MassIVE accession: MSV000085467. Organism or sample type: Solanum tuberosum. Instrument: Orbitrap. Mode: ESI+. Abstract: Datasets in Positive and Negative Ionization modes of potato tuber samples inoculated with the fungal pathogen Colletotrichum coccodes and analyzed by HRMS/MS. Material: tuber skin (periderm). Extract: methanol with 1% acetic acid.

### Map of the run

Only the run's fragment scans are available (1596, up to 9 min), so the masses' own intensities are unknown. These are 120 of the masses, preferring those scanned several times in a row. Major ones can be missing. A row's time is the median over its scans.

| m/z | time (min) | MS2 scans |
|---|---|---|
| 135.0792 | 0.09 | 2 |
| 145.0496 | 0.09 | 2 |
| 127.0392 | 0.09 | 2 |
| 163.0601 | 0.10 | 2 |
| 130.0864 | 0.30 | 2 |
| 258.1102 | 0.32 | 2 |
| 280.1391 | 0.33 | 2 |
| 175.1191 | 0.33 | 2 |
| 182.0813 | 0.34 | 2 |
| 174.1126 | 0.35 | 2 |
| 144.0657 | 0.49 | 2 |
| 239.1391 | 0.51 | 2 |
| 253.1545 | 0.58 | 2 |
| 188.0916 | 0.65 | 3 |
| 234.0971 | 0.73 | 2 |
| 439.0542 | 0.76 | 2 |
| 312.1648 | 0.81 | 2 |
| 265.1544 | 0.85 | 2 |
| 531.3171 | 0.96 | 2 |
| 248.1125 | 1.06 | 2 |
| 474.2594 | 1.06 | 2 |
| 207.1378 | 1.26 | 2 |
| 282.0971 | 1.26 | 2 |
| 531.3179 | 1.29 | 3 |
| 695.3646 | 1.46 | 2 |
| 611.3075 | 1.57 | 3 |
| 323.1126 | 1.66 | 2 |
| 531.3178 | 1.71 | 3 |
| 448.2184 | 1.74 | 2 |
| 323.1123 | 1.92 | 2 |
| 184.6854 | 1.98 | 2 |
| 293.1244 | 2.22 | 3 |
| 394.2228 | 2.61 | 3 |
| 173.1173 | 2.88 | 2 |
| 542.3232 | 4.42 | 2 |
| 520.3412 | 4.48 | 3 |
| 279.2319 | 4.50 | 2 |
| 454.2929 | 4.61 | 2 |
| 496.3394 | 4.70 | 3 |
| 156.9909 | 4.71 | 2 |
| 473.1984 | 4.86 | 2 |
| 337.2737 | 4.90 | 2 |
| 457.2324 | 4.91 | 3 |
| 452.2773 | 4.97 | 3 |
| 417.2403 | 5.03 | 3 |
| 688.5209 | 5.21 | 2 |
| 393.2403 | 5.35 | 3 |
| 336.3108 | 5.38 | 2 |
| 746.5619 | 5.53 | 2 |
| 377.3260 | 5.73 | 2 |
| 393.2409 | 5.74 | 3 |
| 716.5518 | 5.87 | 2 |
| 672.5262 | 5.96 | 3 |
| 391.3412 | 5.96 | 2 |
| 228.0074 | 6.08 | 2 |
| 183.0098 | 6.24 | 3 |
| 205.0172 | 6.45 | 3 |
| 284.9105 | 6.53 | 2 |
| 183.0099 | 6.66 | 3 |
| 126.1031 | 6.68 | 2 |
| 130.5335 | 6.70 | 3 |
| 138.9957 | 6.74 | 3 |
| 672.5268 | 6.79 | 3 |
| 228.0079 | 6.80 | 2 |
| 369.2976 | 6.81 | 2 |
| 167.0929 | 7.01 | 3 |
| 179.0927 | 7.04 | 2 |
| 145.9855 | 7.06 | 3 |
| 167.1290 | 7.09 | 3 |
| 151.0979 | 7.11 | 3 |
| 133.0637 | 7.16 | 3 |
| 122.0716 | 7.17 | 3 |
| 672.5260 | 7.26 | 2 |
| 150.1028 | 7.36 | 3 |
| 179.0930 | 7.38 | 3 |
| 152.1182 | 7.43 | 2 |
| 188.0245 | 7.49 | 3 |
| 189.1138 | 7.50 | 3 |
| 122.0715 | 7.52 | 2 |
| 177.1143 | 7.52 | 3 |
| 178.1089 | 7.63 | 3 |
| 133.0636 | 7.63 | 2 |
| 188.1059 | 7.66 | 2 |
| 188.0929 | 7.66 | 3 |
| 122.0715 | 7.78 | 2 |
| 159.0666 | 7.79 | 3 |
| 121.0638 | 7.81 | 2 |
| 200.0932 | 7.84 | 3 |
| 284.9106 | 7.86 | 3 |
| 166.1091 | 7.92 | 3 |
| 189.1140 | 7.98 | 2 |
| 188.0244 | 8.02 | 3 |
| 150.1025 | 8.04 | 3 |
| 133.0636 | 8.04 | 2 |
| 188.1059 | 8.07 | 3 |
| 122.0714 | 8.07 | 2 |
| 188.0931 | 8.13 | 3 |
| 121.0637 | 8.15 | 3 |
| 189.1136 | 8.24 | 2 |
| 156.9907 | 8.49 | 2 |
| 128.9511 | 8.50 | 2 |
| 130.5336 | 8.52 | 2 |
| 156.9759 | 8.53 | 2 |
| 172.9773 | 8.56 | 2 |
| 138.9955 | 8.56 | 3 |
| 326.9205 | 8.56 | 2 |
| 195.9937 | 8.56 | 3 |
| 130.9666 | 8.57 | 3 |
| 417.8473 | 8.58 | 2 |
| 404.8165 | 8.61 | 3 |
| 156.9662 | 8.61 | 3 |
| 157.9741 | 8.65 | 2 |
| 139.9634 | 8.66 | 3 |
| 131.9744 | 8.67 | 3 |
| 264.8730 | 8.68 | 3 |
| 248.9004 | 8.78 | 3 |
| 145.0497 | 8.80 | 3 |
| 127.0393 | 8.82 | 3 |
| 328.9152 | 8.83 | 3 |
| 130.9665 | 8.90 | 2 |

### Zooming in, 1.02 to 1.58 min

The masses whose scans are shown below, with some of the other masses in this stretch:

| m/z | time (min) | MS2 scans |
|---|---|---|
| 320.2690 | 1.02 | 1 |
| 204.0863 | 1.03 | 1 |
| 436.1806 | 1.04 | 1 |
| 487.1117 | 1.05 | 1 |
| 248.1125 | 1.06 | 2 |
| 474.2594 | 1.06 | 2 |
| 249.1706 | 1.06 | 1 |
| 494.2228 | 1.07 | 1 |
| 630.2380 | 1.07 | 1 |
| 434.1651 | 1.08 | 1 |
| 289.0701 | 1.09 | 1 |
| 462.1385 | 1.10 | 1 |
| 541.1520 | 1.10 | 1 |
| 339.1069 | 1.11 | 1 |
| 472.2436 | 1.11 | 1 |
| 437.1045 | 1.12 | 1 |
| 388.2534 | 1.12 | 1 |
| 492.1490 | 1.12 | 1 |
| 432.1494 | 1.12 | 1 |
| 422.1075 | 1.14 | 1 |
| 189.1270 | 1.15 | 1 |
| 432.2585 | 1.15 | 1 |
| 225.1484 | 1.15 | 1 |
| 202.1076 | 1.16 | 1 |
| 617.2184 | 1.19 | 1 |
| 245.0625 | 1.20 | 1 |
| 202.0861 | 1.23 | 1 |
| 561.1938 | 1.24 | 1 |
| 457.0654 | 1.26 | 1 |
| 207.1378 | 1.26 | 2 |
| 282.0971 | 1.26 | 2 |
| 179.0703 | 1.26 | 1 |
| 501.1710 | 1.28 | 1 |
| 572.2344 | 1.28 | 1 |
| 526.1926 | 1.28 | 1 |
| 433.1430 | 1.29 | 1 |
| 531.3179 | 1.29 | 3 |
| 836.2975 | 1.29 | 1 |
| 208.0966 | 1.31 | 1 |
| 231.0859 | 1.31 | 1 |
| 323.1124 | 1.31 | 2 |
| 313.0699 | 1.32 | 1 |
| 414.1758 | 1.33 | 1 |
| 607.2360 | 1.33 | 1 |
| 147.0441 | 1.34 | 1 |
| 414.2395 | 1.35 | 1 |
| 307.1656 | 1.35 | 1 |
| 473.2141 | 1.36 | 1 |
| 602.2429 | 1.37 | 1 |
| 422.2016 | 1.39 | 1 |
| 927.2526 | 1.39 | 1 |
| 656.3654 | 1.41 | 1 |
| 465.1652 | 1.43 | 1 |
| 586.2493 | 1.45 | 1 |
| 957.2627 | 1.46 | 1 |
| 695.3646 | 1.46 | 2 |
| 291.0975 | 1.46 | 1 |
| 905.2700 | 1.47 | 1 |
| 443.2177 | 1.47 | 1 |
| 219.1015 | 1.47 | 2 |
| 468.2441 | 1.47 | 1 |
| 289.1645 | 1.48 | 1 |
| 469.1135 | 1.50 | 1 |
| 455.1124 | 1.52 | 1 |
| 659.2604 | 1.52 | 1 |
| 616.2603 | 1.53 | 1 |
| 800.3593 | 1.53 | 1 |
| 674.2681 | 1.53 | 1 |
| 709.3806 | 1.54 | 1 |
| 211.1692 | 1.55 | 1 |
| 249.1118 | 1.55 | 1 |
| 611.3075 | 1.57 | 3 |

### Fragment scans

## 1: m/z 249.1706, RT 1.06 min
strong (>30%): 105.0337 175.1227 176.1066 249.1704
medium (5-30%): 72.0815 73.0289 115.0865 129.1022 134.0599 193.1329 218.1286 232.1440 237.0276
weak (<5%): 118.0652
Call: C13H21N4O+; most likely C13H20N4O as [M+H]+. No structure assigned. Confidence 0.94. Likely class: Benzene and substituted derivatives.
Peaks: 72.0815 = C4H10N+; 105.0337 = C7H5O+; 115.0865 = C5H11N2O+; 118.0652 = C8H8N+; 129.1022 = C6H13N2O+; 134.0599 = C8H8NO+; 175.1227 = C11H15N2+; 176.1066 = C11H14NO+; 193.1329 = C11H17N2O+; 218.1286 = C12H16N3O+; 232.1440 = C13H18N3O+; 249.1704 = C13H21N4O+ (precursor)

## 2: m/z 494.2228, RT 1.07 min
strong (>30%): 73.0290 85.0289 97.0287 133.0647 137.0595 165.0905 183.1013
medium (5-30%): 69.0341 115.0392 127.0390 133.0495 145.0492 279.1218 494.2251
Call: C21H36NO12+; most likely C21H32O12 as [M+NH4]+. No structure assigned. Confidence 0.99.
Possible structures for C21H32O12 [M+NH4]+ (probability): 0.17 COc1cc(CCCO)ccc1OC1OC(COC2OCC(O)C(O)C2O)C(O)C(O)C1O (in silico); 0.83 something else
Peaks: 69.0341 = C4H5O+; 73.0290 = C3H5O2+; 85.0289 = C4H5O2+; 97.0287 = C5H5O2+; 115.0392 = C5H7O3+; 127.0390 = C6H7O3+; 133.0495 = C5H9O4+; 133.0647 = C9H9O+; 137.0595 = C8H9O2+; 145.0492 = C6H9O4+; 165.0905 = C10H13O2+; 183.1013 = C10H15O3+; 494.2251 = C21H36NO12+ (precursor)

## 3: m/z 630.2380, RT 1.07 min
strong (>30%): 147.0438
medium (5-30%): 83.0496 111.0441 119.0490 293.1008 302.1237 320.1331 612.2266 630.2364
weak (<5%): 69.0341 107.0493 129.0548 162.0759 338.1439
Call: Composition C28H40NO15+; not identified further. Confidence 0.97. Likely class: Cinnamic acids and derivatives.
Peaks: 83.0496 = C5H7O+; 111.0441 = C6H7O2+; 119.0490 = C8H7O+; 147.0438 = C9H7O2+; 293.1008 = C15H17O6+; 302.1237 = C13H20NO7+; 320.1331 = C13H22NO8+; 612.2266 = C28H38NO14+; 630.2364 = C28H40NO15+ (precursor)

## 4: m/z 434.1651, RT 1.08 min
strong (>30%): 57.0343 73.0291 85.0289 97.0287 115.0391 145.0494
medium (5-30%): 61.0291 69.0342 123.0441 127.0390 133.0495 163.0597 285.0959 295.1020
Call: C18H28NO11+; most likely C18H24O11 as [M+NH4]+. No structure assigned. Confidence 1.00. Likely class: Organooxygen compounds.
Possible structures for C18H24O11 [M+NH4]+ (probability): 0.49 O=C(OC1OC(COC2OCC(O)C(O)C2O)C(O)C(O)C1O)c1ccccc1; 0.07 Paeonicluside, O=Cc1ccccc1OC1OC(COC2OCC(O)C(O)C2O)C(O)C(O)C1O; 0.44 something else
Peaks: 57.0343 = C3H5O+; 61.0291 = C2H5O2+; 69.0342 = C4H5O+; 73.0291 = C3H5O2+; 85.0289 = C4H5O2+; 97.0287 = C5H5O2+; 115.0391 = C5H7O3+; 123.0441 = C7H7O2+; 127.0390 = C6H7O3+; 133.0495 = C5H9O4+; 145.0494 = C6H9O4+; 163.0597 = C6H11O5+; 285.0959 = C13H17O7+; 295.1020 = C11H19O9+

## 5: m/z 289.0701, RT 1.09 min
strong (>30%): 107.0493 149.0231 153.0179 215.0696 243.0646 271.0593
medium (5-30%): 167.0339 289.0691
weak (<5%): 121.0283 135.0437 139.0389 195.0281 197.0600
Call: Level 2: Dihydrokaempferol | C15H12O6 | [M+H]+ | O=C1c2c(O)cc(O)cc2OC(c2ccc(O)cc2)C1O. (Phenylpropanoids and polyketides / Flavonoids).
Peaks: 107.0493 = C7H7O+; 121.0283 = C7H5O2+; 135.0437 = C8H7O2+; 149.0231 = C8H5O3+; 153.0179 = C7H5O4+; 167.0339 = C8H7O4+; 195.0281 = C9H7O5+; 197.0600 = C13H9O2+; 215.0696 = C13H11O3+; 243.0646 = C14H11O4+; 271.0593 = C15H11O5+; 289.0691 = C15H13O6+ (precursor)

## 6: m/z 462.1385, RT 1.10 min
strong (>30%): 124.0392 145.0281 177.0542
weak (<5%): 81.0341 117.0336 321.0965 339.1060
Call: C22H24NO10+; most likely C22H23NO10 as [M+H]+. No structure assigned. Confidence 0.96. Likely class: Cinnamic acids and derivatives.
Possible structures for C22H23NO10 [M+H]+ (probability): 0.10 COc1cc(C=CC(=O)OCC2OC(OC(=O)c3cccnc3)C(O)C(O)C2O)ccc1O (in silico); 0.06 COc1cc(C=CC(=O)OCC2OC([n+]3cccc(C(=O)[O-])c3)C(O)C(O)C2O)ccc1O (in silico); 0.84 something else
Peaks: 124.0392 = C6H6NO2+; 145.0281 = C9H5O2+; 177.0542 = C10H9O3+; 321.0965 = C16H17O7+

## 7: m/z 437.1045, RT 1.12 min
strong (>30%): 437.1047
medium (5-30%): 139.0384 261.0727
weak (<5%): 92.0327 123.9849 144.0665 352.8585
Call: C18H22NaO11+; most likely C18H22O11 as [M+Na]+. No structure assigned. Confidence 0.93. Likely class: Organooxygen compounds. This ion alone may not settle the call.
Peaks: 139.0384 = C7H7O3+; 261.0727 = C12H14NaO5+; 437.1047 = C18H22NaO11+ (precursor)

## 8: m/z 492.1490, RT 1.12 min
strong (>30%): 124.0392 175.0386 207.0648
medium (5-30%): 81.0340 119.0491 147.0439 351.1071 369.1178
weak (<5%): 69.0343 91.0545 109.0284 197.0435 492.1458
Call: C23H26NO11+; most likely C23H25NO11 as [M+H]+. No structure assigned. Confidence 0.98. Likely class: Cinnamic acids and derivatives.
Possible structures for C23H25NO11 [M+H]+ (probability): 0.21 COc1cc(C=CC(=O)OCC2OC(OC(=O)c3cccnc3)C(O)C(O)C2O)cc(OC)c1O (in silico); 0.79 something else
Peaks: 81.0340 = C5H5O+; 91.0545 = C7H7+; 119.0491 = C8H7O+; 124.0392 = C6H6NO2+; 147.0439 = C9H7O2+; 175.0386 = C10H7O3+; 207.0648 = C11H11O4+; 351.1071 = C17H19O8+; 369.1178 = C17H21O9+; 492.1458 = C23H26NO11+ (precursor)

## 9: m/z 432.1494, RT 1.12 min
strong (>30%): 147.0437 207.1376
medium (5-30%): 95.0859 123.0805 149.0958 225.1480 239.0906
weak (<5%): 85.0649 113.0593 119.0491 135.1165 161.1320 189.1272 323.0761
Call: Appears at about the same time as scan 7, and the two masses fit one molecule, C18H22O11, as [M+Na]+ there and [M+NH4]+ here. That would make the ion C18H26NO11+.
Possible structures for C18H22O11 [M+NH4]+ (probability): 0.14 O=C(C=Cc1ccc(OC2OC(C(=O)O)C(O)C(O)C2O)cc1)OCC(O)CO (in silico); 0.86 something else
Peaks: 95.0859 = C7H11+; 119.0491 = C8H7O+; 123.0805 = C8H11O+; 147.0437 = C9H7O2+; 149.0958 = C10H13O+; 189.1272 = C13H17O+; 207.1376 = C13H19O2+; 225.1480 = C13H21O3+; 239.0906 = C12H15O5+

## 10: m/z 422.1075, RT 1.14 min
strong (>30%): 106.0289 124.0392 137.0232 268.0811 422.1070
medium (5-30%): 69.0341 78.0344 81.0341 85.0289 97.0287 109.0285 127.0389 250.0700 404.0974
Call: C19H20NO10+; most likely C19H19NO10 as [M+H]+. No structure assigned. Confidence 0.99.
Peaks: 69.0341 = C4H5O+; 78.0344 = C5H4N+; 81.0341 = C5H5O+; 85.0289 = C4H5O2+; 97.0287 = C5H5O2+; 106.0289 = C6H4NO+; 109.0285 = C6H5O2+; 124.0392 = C6H6NO2+; 127.0389 = C6H7O3+; 137.0232 = C7H5O3+; 250.0700 = C12H12NO5+; 268.0811 = C12H14NO6+; 404.0974 = C19H18NO9+; 422.1070 = C19H20NO10+ (precursor)

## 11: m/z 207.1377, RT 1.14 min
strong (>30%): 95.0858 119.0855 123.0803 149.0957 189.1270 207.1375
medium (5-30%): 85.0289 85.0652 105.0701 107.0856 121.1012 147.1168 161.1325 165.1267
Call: Composition C13H19O2+; not identified further. Confidence 1.00.
Peaks: 85.0289 = C4H5O2+; 85.0652 = C5H9O+; 95.0858 = C7H11+; 105.0701 = C8H9+; 107.0856 = C8H11+; 119.0855 = C9H11+; 121.1012 = C9H13+; 123.0803 = C8H11O+; 147.1168 = C11H15+; 149.0957 = C10H13O+; 161.1325 = C12H17+; 165.1267 = C11H17O+; 189.1270 = C13H17O+; 207.1375 = C13H19O2+ (precursor)

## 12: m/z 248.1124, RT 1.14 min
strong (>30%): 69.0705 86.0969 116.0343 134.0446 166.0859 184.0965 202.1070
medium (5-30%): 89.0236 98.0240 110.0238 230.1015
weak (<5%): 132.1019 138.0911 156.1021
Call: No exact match. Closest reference: 2-(3-carboxypropanoylamino)-3-methylpentanoic acid, CCC(C)C(N=C(O)CCC(=O)O)C(=O)O ([M+H]+ 232.1179), shifted by +15.9949 (+O). Ion C10H18NO6+, neutral C10H17NO6. Treat the relationship as a lead only.
Peaks: 69.0705 = C5H9+; 86.0969 = C5H12N+; 89.0236 = C3H5O3+; 116.0343 = C4H6NO3+; 132.1019 = C6H14NO2+; 134.0446 = C4H8NO4+; 184.0965 = C9H14NO3+; 202.1070 = C9H16NO4+; 230.1015 = C10H16NO5+

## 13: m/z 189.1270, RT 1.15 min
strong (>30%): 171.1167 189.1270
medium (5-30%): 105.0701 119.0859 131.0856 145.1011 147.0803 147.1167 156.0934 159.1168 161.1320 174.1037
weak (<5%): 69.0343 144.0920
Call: Composition C13H17O+; not identified further. Confidence 1.00.
Peaks: 69.0343 = C4H5O+; 105.0701 = C8H9+; 119.0859 = C9H11+; 131.0856 = C10H11+; 145.1011 = C11H13+; 147.0803 = C10H11O+; 147.1167 = C11H15+; 156.0934 = C12H12+•; 159.1168 = C12H15+; 161.1320 = C12H17+; 171.1167 = C13H15+; 174.1037 = C12H14O+•; 189.1270 = C13H17O+ (precursor)

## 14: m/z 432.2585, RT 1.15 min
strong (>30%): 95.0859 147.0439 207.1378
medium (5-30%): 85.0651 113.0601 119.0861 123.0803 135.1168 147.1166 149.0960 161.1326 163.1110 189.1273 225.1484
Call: C21H38NO8+; most likely C21H34O8 as [M+NH4]+. No structure assigned. Confidence 0.93.
Peaks: 85.0651 = C5H9O+; 95.0859 = C7H11+; 113.0601 = C6H9O2+; 119.0861 = C9H11+; 123.0803 = C8H11O+; 135.1168 = C10H15+; 147.0439 = C9H7O2+; 147.1166 = C11H15+; 149.0960 = C10H13O+; 161.1326 = C12H17+; 189.1273 = C13H17O+; 207.1378 = C13H19O2+; 225.1484 = C13H21O3+

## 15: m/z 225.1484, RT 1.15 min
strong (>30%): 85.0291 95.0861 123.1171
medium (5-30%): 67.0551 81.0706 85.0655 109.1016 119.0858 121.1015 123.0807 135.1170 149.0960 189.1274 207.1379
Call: Composition C13H21O3+; not identified further. Confidence 1.00.
Peaks: 67.0551 = C5H7+; 81.0706 = C6H9+; 85.0291 = C4H5O2+; 85.0655 = C5H9O+; 95.0861 = C7H11+; 109.1016 = C8H13+; 119.0858 = C9H11+; 121.1015 = C9H13+; 123.0807 = C8H11O+; 123.1171 = C9H15+; 135.1170 = C10H15+; 149.0960 = C10H13O+; 189.1274 = C13H17O+; 207.1379 = C13H19O2+

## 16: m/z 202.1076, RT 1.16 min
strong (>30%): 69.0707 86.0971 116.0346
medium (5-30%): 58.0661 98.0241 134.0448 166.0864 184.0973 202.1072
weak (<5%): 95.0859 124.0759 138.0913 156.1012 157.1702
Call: Composition C9H16NO4+; not identified further. Possibly formed in the source. Confidence 0.99.
Peaks: 58.0661 = C3H8N+; 69.0707 = C5H9+; 86.0971 = C5H12N+; 98.0241 = C4H4NO2+; 116.0346 = C4H6NO3+; 134.0448 = C4H8NO4+; 166.0864 = C9H12NO2+; 184.0973 = C9H14NO3+; 202.1072 = C9H16NO4+ (precursor)

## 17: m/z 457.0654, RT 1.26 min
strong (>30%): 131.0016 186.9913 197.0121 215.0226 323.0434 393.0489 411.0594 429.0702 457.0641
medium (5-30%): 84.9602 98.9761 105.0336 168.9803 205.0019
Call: Likely metal adduct ion. Confidence 0.74.

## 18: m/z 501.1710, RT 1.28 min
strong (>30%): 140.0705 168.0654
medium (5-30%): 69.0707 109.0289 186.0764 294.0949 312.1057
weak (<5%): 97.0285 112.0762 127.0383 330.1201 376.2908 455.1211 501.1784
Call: Formula candidates: C21H29N2O12+, score 0.53. Top candidate: [M+H]+ of C21H28N2O12. If C21H29N2O12+: assigned product ions: 186.0764 C8H12NO4+, 168.0654 C8H10NO3+, 140.0705 C7H10NO2+, 109.0289 C6H5O2+, 97.0285 C5H5O2+, 69.0707 C5H9+. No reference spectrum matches.

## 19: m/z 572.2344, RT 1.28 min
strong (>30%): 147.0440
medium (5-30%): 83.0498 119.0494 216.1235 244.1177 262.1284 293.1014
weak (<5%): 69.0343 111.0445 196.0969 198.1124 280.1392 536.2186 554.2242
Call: C26H38NO13+; most likely C26H37NO13 as [M+H]+. No structure assigned. Confidence 0.83.
Peaks: 83.0498 = C5H7O+; 111.0445 = C6H7O2+; 119.0494 = C8H7O+; 147.0440 = C9H7O2+; 198.1124 = C10H16NO3+; 216.1235 = C10H18NO4+; 244.1177 = C11H18NO5+; 262.1284 = C11H20NO6+; 293.1014 = C15H17O6+

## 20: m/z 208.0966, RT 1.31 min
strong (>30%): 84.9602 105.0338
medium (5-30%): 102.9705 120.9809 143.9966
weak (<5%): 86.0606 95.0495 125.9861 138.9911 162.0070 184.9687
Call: Composition C11H14NO3+; not identified further. Confidence 0.96. Likely class: Carboxylic acids and derivatives. A better scan would help confirm this.
Peaks: 105.0338 = C7H5O+

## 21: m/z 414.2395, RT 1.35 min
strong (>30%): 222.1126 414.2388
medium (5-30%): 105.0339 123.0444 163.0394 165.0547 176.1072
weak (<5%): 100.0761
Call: C23H32N3O4+; most likely C23H31N3O4 as [M+H]+. No structure assigned. Confidence 0.88. Likely class: Benzene and substituted derivatives.
Possible structures for C23H31N3O4 [M+H]+ (probability): 0.20 O=C(CCc1ccc(O)c(O)c1)NCCCNCCCCNC(=O)c1ccccc1 (in silico); 0.80 something else
Peaks: 105.0339 = C7H5O+; 123.0444 = C7H7O2+; 163.0394 = C9H7O3+; 165.0547 = C9H9O3+; 176.1072 = C11H14NO+; 222.1126 = C12H16NO3+; 414.2388 = C23H32N3O4+ (precursor)

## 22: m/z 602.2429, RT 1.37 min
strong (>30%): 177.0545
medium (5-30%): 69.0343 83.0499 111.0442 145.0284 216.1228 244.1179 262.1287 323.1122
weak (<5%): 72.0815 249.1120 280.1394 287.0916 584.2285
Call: C27H40NO14+; most likely C27H39NO14 as [M+H]+. No structure assigned. Confidence 0.83.
Peaks: 69.0343 = C4H5O+; 83.0499 = C5H7O+; 111.0442 = C6H7O2+; 145.0284 = C9H5O2+; 177.0545 = C10H9O3+; 216.1228 = C10H18NO4+; 244.1179 = C11H18NO5+; 249.1120 = C14H17O4+; 262.1287 = C11H20NO6+; 287.0916 = C16H15O5+; 323.1122 = C16H19O7+

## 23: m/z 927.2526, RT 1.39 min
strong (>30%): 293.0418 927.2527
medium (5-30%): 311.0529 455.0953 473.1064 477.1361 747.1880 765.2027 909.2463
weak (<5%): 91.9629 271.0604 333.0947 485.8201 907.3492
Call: C42H48NaO22+; most likely C42H48O22 as [M+Na]+. No structure assigned. Confidence 0.83.
Peaks: 271.0604 = C15H11O5+; 293.0418 = C15H10NaO5+; 311.0529 = C15H12NaO6+; 333.0947 = C15H18NaO7+; 455.0953 = C21H20NaO10+; 747.1880 = C36H36NaO16+; 765.2027 = C36H38NaO17+; 909.2463 = C42H46NaO21+; 927.2527 = C42H48NaO22+ (precursor)

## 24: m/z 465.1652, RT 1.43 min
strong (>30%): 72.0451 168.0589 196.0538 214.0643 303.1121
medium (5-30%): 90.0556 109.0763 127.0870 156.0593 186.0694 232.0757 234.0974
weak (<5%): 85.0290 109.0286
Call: Precursor loses C6H10O5 to 303.1121. Low-mass fragments fit 127.0870 C6H11N2O+, 109.0763 C6H9N2+, 90.0556 C3H8NO2+, 72.0451 C3H6NO+. Formula candidates: C17H29N4O9S+, score 0.16. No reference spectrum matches.

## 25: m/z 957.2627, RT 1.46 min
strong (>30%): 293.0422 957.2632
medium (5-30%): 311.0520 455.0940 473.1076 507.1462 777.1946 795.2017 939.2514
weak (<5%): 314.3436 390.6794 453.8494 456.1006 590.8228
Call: Tentative composition C43H50NaO23+. This ion alone may not settle the call. Confidence 0.59.
Peaks: 293.0422 = C15H10NaO5+; 311.0520 = C15H12NaO6+; 795.2017 = C35H39O21+; 939.2514 = C43H48NaO22+; 957.2632 = C43H50NaO23+ (precursor)

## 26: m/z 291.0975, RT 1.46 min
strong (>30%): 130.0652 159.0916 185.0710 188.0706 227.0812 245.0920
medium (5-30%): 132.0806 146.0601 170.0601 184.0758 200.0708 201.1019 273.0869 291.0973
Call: Tentatively Malonyltryptophan, O=C(O)CC(=O)NC(Cc1c[nH]c2ccccc12)C(=O)O (C14H14N2O5, [M+H]+). Confidence 0.68. Likely class: Carboxylic acids and derivatives.
Possible structures for C14H14N2O5 [M+H]+ (probability): 0.68 Malonyltryptophan, O=C(O)CC(=O)NC(Cc1c[nH]c2ccccc12)C(=O)O; 0.32 something else
Peaks: 130.0652 = C9H8N+; 132.0806 = C9H10N+; 146.0601 = C9H8NO+; 159.0916 = C10H11N2+; 170.0601 = C11H8NO+; 184.0758 = C12H10NO+; 185.0710 = C11H9N2O+; 188.0706 = C11H10NO2+; 200.0708 = C12H10NO2+; 201.1019 = C12H13N2O+; 227.0812 = C13H11N2O2+; 245.0920 = C13H13N2O3+; 273.0869 = C14H13N2O4+; 291.0973 = C14H15N2O5+ (precursor)

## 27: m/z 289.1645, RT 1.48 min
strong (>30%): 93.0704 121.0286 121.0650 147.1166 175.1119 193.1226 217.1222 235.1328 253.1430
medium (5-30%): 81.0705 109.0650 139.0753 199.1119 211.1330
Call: C14H25O6+; most likely C14H24O6 as [M+H]+. No structure assigned. Confidence 0.76.
Possible structures for C14H24O6 [M+H]+ (probability): 0.16 3,10-dihydroxy-4,9-dimethyldodec-6-enedioic acid, CC(CC=CCC(C)C(O)CC(=O)O)C(O)CC(=O)O; 0.84 something else
Peaks: 81.0705 = C6H9+; 93.0704 = C7H9+; 109.0650 = C7H9O+; 121.0286 = C7H5O2+; 121.0650 = C8H9O+; 139.0753 = C8H11O2+; 147.1166 = C11H15+; 175.1119 = C12H15O+; 193.1226 = C12H17O2+; 199.1119 = C14H15O+; 211.1330 = C12H19O3+; 217.1222 = C14H17O2+; 235.1328 = C14H19O3+; 253.1430 = C14H21O4+

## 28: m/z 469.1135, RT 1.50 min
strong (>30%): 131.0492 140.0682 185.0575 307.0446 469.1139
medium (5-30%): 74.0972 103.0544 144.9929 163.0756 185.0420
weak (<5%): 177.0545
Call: Low-mass fragments fit 103.0544 C8H7+, 74.0972 C4H12N+. No formula scored well. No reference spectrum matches.

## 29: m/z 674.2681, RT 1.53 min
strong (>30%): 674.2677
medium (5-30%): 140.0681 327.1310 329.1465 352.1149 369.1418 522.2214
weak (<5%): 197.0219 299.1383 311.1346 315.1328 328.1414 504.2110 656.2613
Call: Best formula C38H33F2N7O3 as [M+H]+; not identified further.
Peaks: 311.1346 = C19H17F2N2+; 328.1414 = C16H18N5O3+; 656.2613 = C38H32F2N7O2+; 674.2677 = C38H34F2N7O3+ (precursor)

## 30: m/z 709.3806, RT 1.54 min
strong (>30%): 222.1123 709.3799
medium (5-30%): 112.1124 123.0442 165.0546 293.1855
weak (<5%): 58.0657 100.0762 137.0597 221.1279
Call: Tentative composition C38H53N4O9+. Confidence 0.79.
Peaks: 112.1124 = C7H14N+; 123.0442 = C7H7O2+; 137.0597 = C8H9O2+; 165.0546 = C9H9O3+; 222.1123 = C12H16NO3+; 293.1855 = C16H25N2O3+; 709.3799 = C38H53N4O9+ (precursor)

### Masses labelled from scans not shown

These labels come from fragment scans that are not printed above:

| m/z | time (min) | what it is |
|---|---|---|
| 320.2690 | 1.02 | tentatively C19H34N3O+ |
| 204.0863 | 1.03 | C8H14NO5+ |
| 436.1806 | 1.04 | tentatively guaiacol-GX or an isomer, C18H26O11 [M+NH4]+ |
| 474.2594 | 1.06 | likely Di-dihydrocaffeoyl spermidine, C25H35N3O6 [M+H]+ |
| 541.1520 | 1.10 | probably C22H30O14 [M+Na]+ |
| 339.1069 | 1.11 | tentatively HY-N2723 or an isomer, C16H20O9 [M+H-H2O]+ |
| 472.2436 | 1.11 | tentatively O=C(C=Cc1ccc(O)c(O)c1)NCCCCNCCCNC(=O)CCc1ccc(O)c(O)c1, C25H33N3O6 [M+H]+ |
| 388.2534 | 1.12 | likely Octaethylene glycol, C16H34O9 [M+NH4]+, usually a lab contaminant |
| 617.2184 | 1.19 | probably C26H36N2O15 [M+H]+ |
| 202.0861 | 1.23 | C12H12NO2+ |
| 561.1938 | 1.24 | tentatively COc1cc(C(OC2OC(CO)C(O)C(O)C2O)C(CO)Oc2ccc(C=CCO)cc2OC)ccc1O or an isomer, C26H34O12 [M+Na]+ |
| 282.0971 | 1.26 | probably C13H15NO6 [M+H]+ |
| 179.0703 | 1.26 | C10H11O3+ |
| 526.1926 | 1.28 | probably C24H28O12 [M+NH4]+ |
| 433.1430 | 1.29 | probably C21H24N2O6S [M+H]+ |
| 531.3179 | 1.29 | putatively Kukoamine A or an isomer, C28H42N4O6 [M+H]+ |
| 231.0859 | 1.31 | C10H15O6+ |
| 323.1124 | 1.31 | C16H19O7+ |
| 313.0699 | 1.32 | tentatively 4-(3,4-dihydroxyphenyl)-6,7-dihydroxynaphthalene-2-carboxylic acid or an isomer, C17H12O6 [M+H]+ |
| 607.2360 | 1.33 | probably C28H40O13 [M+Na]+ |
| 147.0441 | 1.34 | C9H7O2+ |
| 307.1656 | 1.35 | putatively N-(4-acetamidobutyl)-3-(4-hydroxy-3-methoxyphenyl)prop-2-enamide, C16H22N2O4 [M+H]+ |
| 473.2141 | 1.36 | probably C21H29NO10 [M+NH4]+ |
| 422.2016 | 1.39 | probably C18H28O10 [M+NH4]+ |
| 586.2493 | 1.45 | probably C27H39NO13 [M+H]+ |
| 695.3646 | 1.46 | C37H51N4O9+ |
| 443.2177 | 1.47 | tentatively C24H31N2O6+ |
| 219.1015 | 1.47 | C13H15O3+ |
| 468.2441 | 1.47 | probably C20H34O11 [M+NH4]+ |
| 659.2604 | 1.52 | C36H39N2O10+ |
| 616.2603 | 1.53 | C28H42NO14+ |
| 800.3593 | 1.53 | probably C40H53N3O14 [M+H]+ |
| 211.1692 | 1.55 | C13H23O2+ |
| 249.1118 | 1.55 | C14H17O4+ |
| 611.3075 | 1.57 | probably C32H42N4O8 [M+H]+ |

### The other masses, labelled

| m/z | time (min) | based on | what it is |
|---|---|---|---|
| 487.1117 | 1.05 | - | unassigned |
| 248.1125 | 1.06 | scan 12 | probably C10H17NO6 [M+H]+ |
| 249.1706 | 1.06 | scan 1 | probably C13H20N4O [M+H]+ |
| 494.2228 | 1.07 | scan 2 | probably C21H32O12 [M+NH4]+ |
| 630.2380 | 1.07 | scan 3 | C28H40NO15+ |
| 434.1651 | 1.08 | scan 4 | probably C18H24O11 [M+NH4]+ |
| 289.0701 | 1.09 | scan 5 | putatively Dihydrokaempferol, C15H12O6 [M+H]+ |
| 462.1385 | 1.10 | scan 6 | probably C22H23NO10 [M+H]+ |
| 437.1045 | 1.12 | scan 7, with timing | probably [M+Na]+ of the molecule that gives 432.1494 (C18H22O11) |
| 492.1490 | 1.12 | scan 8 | probably C23H25NO11 [M+H]+ |
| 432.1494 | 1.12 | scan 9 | probably C18H22O11 [M+NH4]+ |
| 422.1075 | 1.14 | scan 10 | probably C19H19NO10 [M+H]+ |
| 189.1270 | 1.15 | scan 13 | C13H17O+ |
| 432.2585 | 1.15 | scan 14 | probably C21H34O8 [M+NH4]+ |
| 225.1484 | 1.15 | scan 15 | C13H21O3+ |
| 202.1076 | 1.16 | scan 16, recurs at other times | C9H16NO4+ (perhaps background, or a peak's tail) |
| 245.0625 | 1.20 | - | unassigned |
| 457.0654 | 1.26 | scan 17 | probably a metal adduct ion |
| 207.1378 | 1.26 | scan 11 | C13H19O2+ |
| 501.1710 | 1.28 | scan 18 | unassigned |
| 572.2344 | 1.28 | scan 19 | probably C26H37NO13 [M+H]+ |
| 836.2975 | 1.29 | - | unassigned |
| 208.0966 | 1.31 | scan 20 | probably C11H14NO3+ |
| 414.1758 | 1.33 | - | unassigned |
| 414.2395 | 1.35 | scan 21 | probably C23H31N3O4 [M+H]+ |
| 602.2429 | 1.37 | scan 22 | probably C27H39NO14 [M+H]+ |
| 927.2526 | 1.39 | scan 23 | probably C42H48O22 [M+Na]+ |
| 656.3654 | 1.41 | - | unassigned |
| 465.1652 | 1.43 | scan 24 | unassigned |
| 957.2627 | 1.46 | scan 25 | tentatively C43H50NaO23+ |
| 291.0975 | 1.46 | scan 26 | tentatively Malonyltryptophan, C14H14N2O5 [M+H]+ |
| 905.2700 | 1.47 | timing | probably [M+H]+ of the molecule that gives 927.2526 (C42H48O22) |
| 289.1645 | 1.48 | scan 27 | probably C14H24O6 [M+H]+ |
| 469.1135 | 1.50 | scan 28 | unassigned |
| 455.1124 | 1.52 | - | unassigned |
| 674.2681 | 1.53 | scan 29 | probably C38H33F2N7O3 [M+H]+ |
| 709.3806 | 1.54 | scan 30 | tentatively C38H53N4O9+ |

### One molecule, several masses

- At 1.12 min, 2 masses probably come from one molecule, C18H22O11: 432.1494 [M+NH4]+ and 437.1045 [M+Na]+.
- At 1.39 min, 2 masses probably come from one molecule, C42H48O22: 927.2526 [M+Na]+ and 905.2700 [M+H]+.